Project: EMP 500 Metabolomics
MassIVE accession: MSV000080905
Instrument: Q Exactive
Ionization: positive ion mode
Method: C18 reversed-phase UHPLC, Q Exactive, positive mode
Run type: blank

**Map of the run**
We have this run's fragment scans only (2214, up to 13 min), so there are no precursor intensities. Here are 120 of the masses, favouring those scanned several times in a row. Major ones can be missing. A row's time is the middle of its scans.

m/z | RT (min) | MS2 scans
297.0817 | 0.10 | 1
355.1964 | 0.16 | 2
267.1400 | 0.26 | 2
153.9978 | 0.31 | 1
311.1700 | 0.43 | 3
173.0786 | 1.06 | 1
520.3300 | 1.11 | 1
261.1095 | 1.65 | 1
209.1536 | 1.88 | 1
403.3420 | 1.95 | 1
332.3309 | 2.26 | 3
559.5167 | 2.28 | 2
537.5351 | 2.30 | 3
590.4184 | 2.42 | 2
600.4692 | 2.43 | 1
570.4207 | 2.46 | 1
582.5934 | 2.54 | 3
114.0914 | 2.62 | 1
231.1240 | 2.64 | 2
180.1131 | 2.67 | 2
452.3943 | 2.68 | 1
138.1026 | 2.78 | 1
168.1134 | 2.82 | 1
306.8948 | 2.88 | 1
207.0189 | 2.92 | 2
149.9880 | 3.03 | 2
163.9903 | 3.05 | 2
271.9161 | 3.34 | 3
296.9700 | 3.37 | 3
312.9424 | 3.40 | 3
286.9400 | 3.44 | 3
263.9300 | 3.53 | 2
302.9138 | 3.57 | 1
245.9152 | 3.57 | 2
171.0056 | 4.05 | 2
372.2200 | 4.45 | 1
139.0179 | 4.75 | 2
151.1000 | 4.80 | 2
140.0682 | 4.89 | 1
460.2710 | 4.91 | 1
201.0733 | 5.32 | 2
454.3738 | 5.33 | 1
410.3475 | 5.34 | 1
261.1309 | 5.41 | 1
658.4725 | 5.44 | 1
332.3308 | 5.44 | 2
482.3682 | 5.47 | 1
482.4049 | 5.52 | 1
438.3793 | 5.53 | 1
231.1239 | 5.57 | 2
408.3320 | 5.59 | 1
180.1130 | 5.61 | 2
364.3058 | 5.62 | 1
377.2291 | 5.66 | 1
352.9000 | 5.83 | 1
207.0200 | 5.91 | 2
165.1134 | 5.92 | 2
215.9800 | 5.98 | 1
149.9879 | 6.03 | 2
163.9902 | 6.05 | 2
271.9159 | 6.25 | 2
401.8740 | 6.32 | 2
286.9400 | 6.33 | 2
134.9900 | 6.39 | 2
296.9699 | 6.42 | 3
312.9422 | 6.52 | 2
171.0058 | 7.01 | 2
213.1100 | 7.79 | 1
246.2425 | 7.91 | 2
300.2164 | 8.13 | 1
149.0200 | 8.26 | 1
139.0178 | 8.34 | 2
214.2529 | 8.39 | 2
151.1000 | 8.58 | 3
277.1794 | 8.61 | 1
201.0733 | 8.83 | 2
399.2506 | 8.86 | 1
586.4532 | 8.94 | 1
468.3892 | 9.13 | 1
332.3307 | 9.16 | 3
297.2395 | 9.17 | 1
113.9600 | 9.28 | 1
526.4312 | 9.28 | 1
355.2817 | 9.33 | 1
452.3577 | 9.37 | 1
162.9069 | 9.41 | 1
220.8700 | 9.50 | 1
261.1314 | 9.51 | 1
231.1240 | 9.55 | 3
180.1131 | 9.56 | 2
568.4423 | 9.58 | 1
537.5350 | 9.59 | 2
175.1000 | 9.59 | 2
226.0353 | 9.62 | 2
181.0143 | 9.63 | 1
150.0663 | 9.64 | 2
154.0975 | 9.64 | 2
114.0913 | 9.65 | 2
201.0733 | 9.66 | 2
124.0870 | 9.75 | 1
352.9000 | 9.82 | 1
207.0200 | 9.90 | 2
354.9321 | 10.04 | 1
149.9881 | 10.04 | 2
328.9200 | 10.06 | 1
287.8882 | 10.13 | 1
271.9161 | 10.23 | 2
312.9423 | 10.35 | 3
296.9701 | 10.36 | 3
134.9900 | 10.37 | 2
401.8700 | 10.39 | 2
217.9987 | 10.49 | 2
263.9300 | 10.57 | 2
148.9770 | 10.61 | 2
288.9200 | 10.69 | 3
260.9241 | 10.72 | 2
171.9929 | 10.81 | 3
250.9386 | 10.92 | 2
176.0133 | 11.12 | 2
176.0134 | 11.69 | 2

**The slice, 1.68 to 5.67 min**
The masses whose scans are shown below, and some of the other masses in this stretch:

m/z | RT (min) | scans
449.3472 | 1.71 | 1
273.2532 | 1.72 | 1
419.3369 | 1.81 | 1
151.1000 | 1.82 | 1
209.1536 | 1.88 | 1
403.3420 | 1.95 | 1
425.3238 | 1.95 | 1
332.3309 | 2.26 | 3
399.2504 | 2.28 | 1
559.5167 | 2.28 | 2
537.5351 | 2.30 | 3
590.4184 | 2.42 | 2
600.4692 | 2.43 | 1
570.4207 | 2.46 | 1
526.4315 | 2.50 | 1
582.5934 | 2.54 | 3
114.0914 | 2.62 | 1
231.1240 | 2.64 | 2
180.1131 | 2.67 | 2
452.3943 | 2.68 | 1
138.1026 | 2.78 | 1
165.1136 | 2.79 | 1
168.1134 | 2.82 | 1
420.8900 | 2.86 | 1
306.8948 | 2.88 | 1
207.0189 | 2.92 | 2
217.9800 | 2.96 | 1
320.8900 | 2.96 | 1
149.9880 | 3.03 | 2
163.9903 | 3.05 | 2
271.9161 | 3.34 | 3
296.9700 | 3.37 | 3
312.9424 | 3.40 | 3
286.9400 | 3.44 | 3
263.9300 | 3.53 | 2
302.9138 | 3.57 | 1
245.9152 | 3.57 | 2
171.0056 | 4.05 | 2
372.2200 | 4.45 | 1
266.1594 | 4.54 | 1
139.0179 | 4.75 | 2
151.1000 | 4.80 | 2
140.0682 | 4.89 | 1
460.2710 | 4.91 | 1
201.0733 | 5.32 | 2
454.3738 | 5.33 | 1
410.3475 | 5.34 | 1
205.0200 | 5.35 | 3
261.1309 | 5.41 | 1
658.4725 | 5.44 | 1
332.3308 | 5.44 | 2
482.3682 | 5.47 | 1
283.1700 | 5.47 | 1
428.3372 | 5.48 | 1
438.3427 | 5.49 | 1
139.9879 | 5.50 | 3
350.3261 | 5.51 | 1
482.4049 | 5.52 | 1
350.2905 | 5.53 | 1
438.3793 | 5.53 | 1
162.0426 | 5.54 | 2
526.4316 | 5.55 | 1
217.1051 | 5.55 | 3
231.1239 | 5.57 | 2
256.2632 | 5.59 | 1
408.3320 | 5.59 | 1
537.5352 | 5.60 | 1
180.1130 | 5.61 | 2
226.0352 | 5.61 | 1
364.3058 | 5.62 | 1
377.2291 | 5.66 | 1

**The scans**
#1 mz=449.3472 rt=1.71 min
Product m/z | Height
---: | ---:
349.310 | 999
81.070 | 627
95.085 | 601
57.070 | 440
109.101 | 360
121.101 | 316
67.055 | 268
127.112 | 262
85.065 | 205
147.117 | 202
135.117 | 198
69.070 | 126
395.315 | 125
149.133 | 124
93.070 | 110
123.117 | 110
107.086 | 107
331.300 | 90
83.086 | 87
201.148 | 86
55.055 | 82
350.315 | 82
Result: Neutral losses: 3 H2O to 395.315. Tentative formulas, best first: C24H49O7+, score 0.80. The first would be C24H48O7 as [M+H]+. Under C24H49O7+: assigned ions: 395.315 C24H43O4+, 349.310 C23H41O2+, 331.300 C23H39O+, 201.148 C11H21O3+, 149.133 C11H17+, 147.117 C11H15+, 135.117 C10H15+, 127.112 C8H15O+, 123.117 C9H15+, 121.101 C9H13+, 109.101 C8H13+, 107.086 C8H11+, 95.085 C7H11+, 93.070 C7H9+, 85.065 C5H9O+, 83.086 C6H11+, 81.070 C6H9+, 69.070 C5H9+, 67.055 C5H7+, 57.070 C4H9+, 55.055 C4H7+.

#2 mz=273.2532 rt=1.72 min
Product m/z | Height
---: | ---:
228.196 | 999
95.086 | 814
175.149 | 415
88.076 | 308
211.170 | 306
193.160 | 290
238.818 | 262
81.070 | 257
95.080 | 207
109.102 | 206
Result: Neutral losses: C2H7N to 228.196. Tentative formulas, best first: C15H33N2O2+, score 0.45.

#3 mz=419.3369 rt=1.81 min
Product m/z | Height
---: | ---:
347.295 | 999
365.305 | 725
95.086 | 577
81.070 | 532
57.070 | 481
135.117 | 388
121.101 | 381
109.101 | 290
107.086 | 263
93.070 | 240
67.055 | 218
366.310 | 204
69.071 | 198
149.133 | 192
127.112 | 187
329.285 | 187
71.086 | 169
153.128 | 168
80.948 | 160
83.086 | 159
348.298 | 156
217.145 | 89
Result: Tentative composition C23H47O6+. Another ion of the same compound would help confirm this. Estimated probability 0.52.
Peaks: 57.070: C4H9+; 67.055: C5H7+; 69.071: C5H9+; 71.086: C5H11+; 81.070: C6H9+; 83.086: C6H11+; 93.070: C7H9+; 95.086: C7H11+; 107.086: C8H11+; 109.101: C8H13+; 121.101: C9H13+; 127.112: C8H15O+; 135.117: C10H15+; 149.133: C11H17+; 153.128: C10H17O+; 217.145: C11H21O4+; 329.285: C23H37O+; 347.295: C23H39O2+; 365.305: C23H41O3+ (3 H2O lost)

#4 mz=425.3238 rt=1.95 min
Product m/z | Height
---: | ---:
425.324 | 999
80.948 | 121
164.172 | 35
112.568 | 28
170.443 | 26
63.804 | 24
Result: The ion is C23H46NaO5+. Another ion of the same compound would help confirm this.

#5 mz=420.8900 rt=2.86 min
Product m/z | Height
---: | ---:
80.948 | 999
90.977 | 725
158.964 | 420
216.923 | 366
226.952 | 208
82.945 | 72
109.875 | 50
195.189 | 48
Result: Likely inorganic or metal-containing ion. Estimated probability 0.80.

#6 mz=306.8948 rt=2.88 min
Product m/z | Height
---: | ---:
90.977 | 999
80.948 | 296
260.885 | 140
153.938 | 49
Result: Likely inorganic or metal-containing ion. Estimated probability 0.80.

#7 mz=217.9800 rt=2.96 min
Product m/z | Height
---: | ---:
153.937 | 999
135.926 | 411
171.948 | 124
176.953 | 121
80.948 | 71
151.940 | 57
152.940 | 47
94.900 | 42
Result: Likely inorganic or metal-containing ion. Estimated probability 0.80.

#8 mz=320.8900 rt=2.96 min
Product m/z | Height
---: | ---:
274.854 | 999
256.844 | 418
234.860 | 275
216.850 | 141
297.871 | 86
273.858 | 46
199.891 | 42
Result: Likely inorganic or metal-containing ion. Estimated probability 0.80.

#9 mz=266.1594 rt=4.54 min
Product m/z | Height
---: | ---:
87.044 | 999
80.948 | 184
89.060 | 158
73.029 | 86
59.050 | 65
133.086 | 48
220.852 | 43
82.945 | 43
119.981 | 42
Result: Tentative formulas, best first: C11H24NO6+, score 0.58. Under C11H24NO6+: assigned product ions: 133.086 C6H13O3+, 89.060 C4H9O2+, 87.044 C4H7O2+, 73.029 C3H5O2+, 59.050 C3H7O+.

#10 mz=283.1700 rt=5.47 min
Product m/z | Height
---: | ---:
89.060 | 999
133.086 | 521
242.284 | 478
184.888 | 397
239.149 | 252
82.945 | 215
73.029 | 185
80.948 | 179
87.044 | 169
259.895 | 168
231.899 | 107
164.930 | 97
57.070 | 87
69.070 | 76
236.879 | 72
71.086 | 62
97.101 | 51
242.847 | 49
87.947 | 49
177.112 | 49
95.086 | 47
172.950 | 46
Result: Unassigned.

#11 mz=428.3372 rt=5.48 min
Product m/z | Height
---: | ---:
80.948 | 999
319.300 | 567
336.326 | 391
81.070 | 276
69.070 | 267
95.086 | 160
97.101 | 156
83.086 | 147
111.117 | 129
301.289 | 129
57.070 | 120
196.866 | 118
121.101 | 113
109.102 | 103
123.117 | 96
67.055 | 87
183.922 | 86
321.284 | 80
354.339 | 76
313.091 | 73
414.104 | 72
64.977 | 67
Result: Tentative composition C24H46NO5+. The call may need more than this one scan. Estimated probability 0.50.
Peaks: 57.070: C4H9+; 67.055: C5H7+; 69.070: C5H9+; 81.070: C6H9+; 83.086: C6H11+; 95.086: C7H11+; 97.101: C7H13+; 109.102: C8H13+; 111.117: C8H15+; 121.101: C9H13+; 123.117: C9H15+; 301.289: C22H37+; 319.300: C22H39O+ (C2H7NO4 lost); 336.326: C22H42NO+ (C2H4O4 lost)

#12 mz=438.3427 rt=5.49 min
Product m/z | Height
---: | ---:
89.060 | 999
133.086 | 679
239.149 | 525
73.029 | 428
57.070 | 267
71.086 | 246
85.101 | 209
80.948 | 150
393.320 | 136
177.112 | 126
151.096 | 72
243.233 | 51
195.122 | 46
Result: Likely formula C22H44O7 ([M+NH4]+, ion C22H48NO7+). Estimated probability 0.85. Likely class: Carboxylic acids and derivatives.
Peaks: 57.070: C4H9+; 71.086: C5H11+; 73.029: C3H5O2+; 85.101: C6H13+; 89.060: C4H9O2+; 133.086: C6H13O3+; 151.096: C6H15O4+; 177.112: C8H17O4+; 195.122: C8H19O5+; 239.149: C10H23O6+ (C12H25NO lost); 243.233: C15H31O2+ (C7H17NO5 lost); 393.320: C21H45O6+ (CH3NO lost)

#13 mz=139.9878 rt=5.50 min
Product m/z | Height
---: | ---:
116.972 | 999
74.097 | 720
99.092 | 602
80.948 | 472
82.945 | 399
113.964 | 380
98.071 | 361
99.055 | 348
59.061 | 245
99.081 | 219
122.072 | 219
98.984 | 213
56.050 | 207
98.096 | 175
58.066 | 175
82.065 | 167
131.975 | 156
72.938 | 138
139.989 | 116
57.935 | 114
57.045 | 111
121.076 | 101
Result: Likely inorganic or metal-containing ion. This scan alone may not settle the call. Estimated probability 0.78.

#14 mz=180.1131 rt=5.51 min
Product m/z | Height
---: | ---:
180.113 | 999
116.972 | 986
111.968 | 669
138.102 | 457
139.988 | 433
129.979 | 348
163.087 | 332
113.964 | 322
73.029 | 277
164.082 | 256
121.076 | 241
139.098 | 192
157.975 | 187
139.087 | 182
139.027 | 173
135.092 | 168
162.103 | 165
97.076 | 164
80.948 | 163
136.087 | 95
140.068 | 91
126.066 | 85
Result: Tentative composition C9H14N3O+. This scan alone may not settle the call.

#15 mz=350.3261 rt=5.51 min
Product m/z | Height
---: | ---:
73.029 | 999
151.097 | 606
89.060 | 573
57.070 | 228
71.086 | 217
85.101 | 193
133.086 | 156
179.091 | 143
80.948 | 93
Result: Tentatively 2-[2-(2-tridecoxyethoxy)ethoxy]ethanol, CCCCCCCCCCCCCOCCOCCOCCO or a related isomer (C19H40O4, [M+NH4]+). Estimated probability 0.53. Likely class: Organooxygen compounds.
Peaks: 57.070: C4H9+; 71.086: C5H11+; 73.029: C3H5O2+; 85.101: C6H13+; 151.097: C6H15O4+ (C13H29N lost)
Ranked candidates for C19H40O4 [M+NH4]+: 0.37 2-[2-(2-tridecoxyethoxy)ethoxy]ethanol, CCCCCCCCCCCCCOCCOCCOCCO; 0.03 2-[2-[2-(11-methyldodecoxy)ethoxy]ethoxy]ethanol, CC(C)CCCCCCCCCCOCCOCCOCCO; 0.60 none of these

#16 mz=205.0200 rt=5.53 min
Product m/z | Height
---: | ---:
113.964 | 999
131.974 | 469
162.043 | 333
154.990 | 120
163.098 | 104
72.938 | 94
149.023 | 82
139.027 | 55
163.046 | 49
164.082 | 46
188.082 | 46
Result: Likely inorganic or metal-containing ion. Estimated probability 0.80.

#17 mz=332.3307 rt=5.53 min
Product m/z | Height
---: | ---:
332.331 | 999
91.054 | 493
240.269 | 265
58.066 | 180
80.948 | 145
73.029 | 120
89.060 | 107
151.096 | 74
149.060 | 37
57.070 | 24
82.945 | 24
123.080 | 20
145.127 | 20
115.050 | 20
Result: [M]+ of C23H42N: Benzyl-dimethyl-tetradecylammonium, CCCCCCCCCCCCCC[N+](C)(C)Cc1ccccc1, or an isomer much like it. Estimated probability 0.92. Likely class: Benzene and substituted derivatives. This scan alone may not settle the call.
Peaks: 57.070: C4H9+; 58.066: C3H8N+; 91.054: C7H7+; 240.269: C16H34N+ (C7H8 lost); 332.331: C23H42N+ (precursor)

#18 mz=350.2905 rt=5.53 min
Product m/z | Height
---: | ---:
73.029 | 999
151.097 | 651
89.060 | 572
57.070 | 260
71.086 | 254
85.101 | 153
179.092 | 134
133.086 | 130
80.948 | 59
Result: Likely formula C18H36O5 ([M+NH4]+, ion C18H40NO5+). Estimated probability 0.86. Likely class: Carboxylic acids and derivatives.
Peaks: 57.070: C4H9+; 71.086: C5H11+; 73.029: C3H5O2+; 85.101: C6H13+; 151.097: C6H15O4+ (C12H25NO lost); 179.092: C7H15O5+ (C11H25N lost)
Ranked candidates for C18H36O5 [M+NH4]+: 0.19 CCCCCCCCCCCOCCOCCOCCOC=O (in silico); 0.81 none of these

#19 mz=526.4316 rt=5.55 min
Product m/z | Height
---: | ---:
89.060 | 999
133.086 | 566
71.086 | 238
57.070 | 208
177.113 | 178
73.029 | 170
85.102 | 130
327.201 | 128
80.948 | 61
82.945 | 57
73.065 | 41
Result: Tentatively CCCCCCCCCCCCCOCCOCCOCCOCCOCCOCCOCCO or a related isomer (C27H56O8, [M+NH4]+). Estimated probability 0.53. Likely class: Organooxygen compounds.
Peaks: 57.070: C4H9+; 71.086: C5H11+; 73.029: C3H5O2+; 73.065: C4H9O+; 85.102: C6H13+; 327.201: C14H31O8+ (C13H29N lost)
Ranked candidates for C27H56O8 [M+NH4]+: 0.41 CCCCCCCCCCCCCOCCOCCOCCOCCOCCOCCOCCO; 0.04 CC(C)CCCCCCCCCCOCCOCCOCCOCCOCCOCCOCCO; 0.55 none of these

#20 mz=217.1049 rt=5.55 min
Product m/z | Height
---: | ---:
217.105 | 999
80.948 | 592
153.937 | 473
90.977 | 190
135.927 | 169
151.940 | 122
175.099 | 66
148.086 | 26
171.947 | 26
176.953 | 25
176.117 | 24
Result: Likely inorganic or metal-containing ion. Estimated probability 0.80.

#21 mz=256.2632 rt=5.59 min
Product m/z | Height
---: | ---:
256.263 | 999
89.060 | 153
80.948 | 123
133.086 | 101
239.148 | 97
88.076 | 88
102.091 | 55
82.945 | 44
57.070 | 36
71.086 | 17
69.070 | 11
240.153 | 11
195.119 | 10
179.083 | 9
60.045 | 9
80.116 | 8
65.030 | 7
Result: The ion is C16H34NO+.

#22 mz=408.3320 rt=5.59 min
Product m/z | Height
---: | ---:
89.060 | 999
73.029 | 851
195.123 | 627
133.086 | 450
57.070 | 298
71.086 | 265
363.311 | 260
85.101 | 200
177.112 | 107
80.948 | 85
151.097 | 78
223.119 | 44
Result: Tentatively 2-[2-[2-(2-dodecoxyethoxy)ethoxy]ethoxy]ethyl formate, CCCCCCCCCCCCOCCOCCOCCOCCOC=O or a related isomer (C21H42O6, [M+NH4]+). Estimated probability 0.52. Likely class: Carboxylic acids and derivatives.
Peaks: 57.070: C4H9+; 71.086: C5H11+; 73.029: C3H5O2+; 85.101: C6H13+; 151.097: C6H15O4+; 195.123: C8H19O5+; 223.119: C9H19O6+ (C12H27N lost); 363.311: C20H43O5+ (CH3NO lost)
Ranked candidates for C21H42O6 [M+NH4]+: 0.41 2-[2-[2-(2-dodecoxyethoxy)ethoxy]ethoxy]ethyl formate, CCCCCCCCCCCCOCCOCCOCCOCCOC=O; 0.59 none of these

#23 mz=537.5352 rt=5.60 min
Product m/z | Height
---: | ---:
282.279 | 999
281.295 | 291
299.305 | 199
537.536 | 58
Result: Tentatively N-[2-(hexadecanoylamino)ethyl]hexadecanamide, CCCCCCCCCCCCCCCC(=O)NCCNC(=O)CCCCCCCCCCCCCCC or a related isomer (C34H68N2O2, [M+H]+). Estimated probability 0.51. Likely class: Fatty Acyls.
Peaks: 281.295: C18H37N2+; 282.279: C18H36NO+; 299.305: C18H39N2O+; 537.536: C34H69N2O2+ (precursor)
Ranked candidates for C34H68N2O2 [M+H]+: 0.42 N-[2-(hexadecanoylamino)ethyl]hexadecanamide, CCCCCCCCCCCCCCCC(=O)NCCNC(=O)CCCCCCCCCCCCCCC; 0.04 2-hexyl-N-[2-(2-hexyldecanoylamino)ethyl]decanamide, CCCCCCCCC(CCCCCC)C(=O)NCCNC(=O)C(CCCCCC)CCCCCCCC; 0.54 none of these

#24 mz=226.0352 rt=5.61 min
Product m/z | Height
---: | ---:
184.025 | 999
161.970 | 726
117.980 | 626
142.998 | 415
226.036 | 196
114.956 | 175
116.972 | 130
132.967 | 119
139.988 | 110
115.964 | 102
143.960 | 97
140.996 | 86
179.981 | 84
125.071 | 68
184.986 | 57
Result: Likely inorganic or metal-containing ion. This scan alone may not settle the call. Estimated probability 0.78.

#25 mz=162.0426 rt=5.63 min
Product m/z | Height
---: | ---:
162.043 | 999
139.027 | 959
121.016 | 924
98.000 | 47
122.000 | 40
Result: Likely calcium adduct ion: CaC2H10N4O2+. Estimated probability 0.67.

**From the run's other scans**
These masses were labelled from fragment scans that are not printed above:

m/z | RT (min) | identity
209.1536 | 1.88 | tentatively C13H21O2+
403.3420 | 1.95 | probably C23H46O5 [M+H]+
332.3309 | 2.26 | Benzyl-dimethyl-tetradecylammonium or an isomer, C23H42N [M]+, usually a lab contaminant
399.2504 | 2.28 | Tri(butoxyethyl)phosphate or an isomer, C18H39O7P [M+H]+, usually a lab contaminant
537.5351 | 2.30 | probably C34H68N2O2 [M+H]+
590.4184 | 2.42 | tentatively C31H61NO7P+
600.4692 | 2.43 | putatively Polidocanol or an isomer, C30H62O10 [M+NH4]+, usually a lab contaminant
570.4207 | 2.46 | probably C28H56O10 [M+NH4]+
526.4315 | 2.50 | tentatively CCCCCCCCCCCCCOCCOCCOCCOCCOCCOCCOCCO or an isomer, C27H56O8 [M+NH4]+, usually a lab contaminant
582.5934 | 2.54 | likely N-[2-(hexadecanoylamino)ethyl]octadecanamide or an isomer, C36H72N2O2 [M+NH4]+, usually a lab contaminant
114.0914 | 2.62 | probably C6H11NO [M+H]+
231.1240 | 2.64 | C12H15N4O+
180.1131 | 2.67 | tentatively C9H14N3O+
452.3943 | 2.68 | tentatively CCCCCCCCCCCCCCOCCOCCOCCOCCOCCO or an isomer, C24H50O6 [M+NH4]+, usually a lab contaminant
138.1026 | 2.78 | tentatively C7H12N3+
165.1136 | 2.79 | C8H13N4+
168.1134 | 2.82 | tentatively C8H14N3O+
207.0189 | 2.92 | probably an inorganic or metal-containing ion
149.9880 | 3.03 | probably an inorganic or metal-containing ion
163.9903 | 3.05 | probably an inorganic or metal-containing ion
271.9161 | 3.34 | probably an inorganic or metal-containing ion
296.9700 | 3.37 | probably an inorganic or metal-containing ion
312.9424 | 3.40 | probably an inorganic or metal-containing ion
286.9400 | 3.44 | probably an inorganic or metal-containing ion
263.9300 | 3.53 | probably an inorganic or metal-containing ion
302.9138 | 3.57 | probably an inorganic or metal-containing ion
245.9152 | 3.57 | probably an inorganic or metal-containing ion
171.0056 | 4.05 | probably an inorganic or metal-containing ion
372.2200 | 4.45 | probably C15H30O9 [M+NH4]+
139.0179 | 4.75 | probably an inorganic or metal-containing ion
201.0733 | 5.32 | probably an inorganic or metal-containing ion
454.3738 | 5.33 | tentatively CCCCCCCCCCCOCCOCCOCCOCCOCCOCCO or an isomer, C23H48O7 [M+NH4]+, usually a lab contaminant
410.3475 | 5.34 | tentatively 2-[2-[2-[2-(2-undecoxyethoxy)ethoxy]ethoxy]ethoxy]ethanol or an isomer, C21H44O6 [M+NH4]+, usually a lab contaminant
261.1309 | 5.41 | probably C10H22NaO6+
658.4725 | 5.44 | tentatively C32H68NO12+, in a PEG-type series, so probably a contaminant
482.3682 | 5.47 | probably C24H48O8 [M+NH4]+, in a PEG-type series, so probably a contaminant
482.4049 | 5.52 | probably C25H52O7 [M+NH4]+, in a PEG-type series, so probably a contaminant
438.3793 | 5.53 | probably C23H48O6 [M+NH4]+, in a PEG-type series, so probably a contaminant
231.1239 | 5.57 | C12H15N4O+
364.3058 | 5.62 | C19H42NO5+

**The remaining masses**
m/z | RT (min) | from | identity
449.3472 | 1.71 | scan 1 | no label
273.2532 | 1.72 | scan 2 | no label
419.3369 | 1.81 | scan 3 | tentatively C23H47O6+
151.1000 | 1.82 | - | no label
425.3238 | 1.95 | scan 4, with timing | probably [M+Na]+ of the molecule that gives 403.3420 (C23H46O5)
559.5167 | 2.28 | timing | probably [M+Na]+ of the molecule that gives 537.5351 (C34H68N2O2)
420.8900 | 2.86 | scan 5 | probably an inorganic or metal-containing ion
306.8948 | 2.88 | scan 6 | probably an inorganic or metal-containing ion
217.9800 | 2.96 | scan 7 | probably an inorganic or metal-containing ion
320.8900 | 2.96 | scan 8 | probably an inorganic or metal-containing ion
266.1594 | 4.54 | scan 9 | no label
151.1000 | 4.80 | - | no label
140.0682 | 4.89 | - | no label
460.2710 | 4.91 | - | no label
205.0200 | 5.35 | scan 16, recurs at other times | probably an inorganic or metal-containing ion (perhaps background, or a peak's tail)
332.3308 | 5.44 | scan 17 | likely Benzyl-dimethyl-tetradecylammonium or an isomer, C23H42N [M]+, usually a lab contaminant
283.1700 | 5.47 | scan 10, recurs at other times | no label (perhaps background, or a peak's tail)
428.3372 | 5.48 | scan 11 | tentatively C24H46NO5+
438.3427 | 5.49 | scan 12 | probably C22H44O7 [M+NH4]+, in a PEG-type series, so probably a contaminant
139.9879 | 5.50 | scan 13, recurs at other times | probably an inorganic or metal-containing ion (perhaps background, or a peak's tail)
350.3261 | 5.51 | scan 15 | tentatively 2-[2-(2-tridecoxyethoxy)ethoxy]ethanol or an isomer, C19H40O4 [M+NH4]+, usually a lab contaminant
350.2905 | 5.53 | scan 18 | probably C18H36O5 [M+NH4]+, in a PEG-type series, so probably a contaminant
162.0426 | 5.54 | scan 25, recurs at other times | probably a calcium adduct ion (perhaps background, or a peak's tail)
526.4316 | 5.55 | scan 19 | tentatively CCCCCCCCCCCCCOCCOCCOCCOCCOCCOCCOCCO or an isomer, C27H56O8 [M+NH4]+, usually a lab contaminant
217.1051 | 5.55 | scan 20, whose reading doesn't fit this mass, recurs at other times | no label (perhaps background, or a peak's tail)
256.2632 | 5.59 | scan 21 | probably C16H34NO+
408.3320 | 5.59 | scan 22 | tentatively 2-[2-[2-(2-dodecoxyethoxy)ethoxy]ethoxy]ethyl formate or an isomer, C21H42O6 [M+NH4]+, usually a lab contaminant
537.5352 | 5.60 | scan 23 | tentatively N-[2-(hexadecanoylamino)ethyl]hexadecanamide or an isomer, C34H68N2O2 [M+H]+, usually a lab contaminant
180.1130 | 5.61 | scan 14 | tentatively C9H14N3O+
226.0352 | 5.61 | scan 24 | probably an inorganic or metal-containing ion
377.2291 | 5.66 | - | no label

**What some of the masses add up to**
- At 1.95 min, 2 masses probably come from one molecule, C23H46O5: 403.3420 [M+H]+ and 425.3238 [M+Na]+.
- At 2.30 min, 2 masses probably come from one molecule, C34H68N2O2: 537.5351 [M+H]+ and 559.5167 [M+Na]+.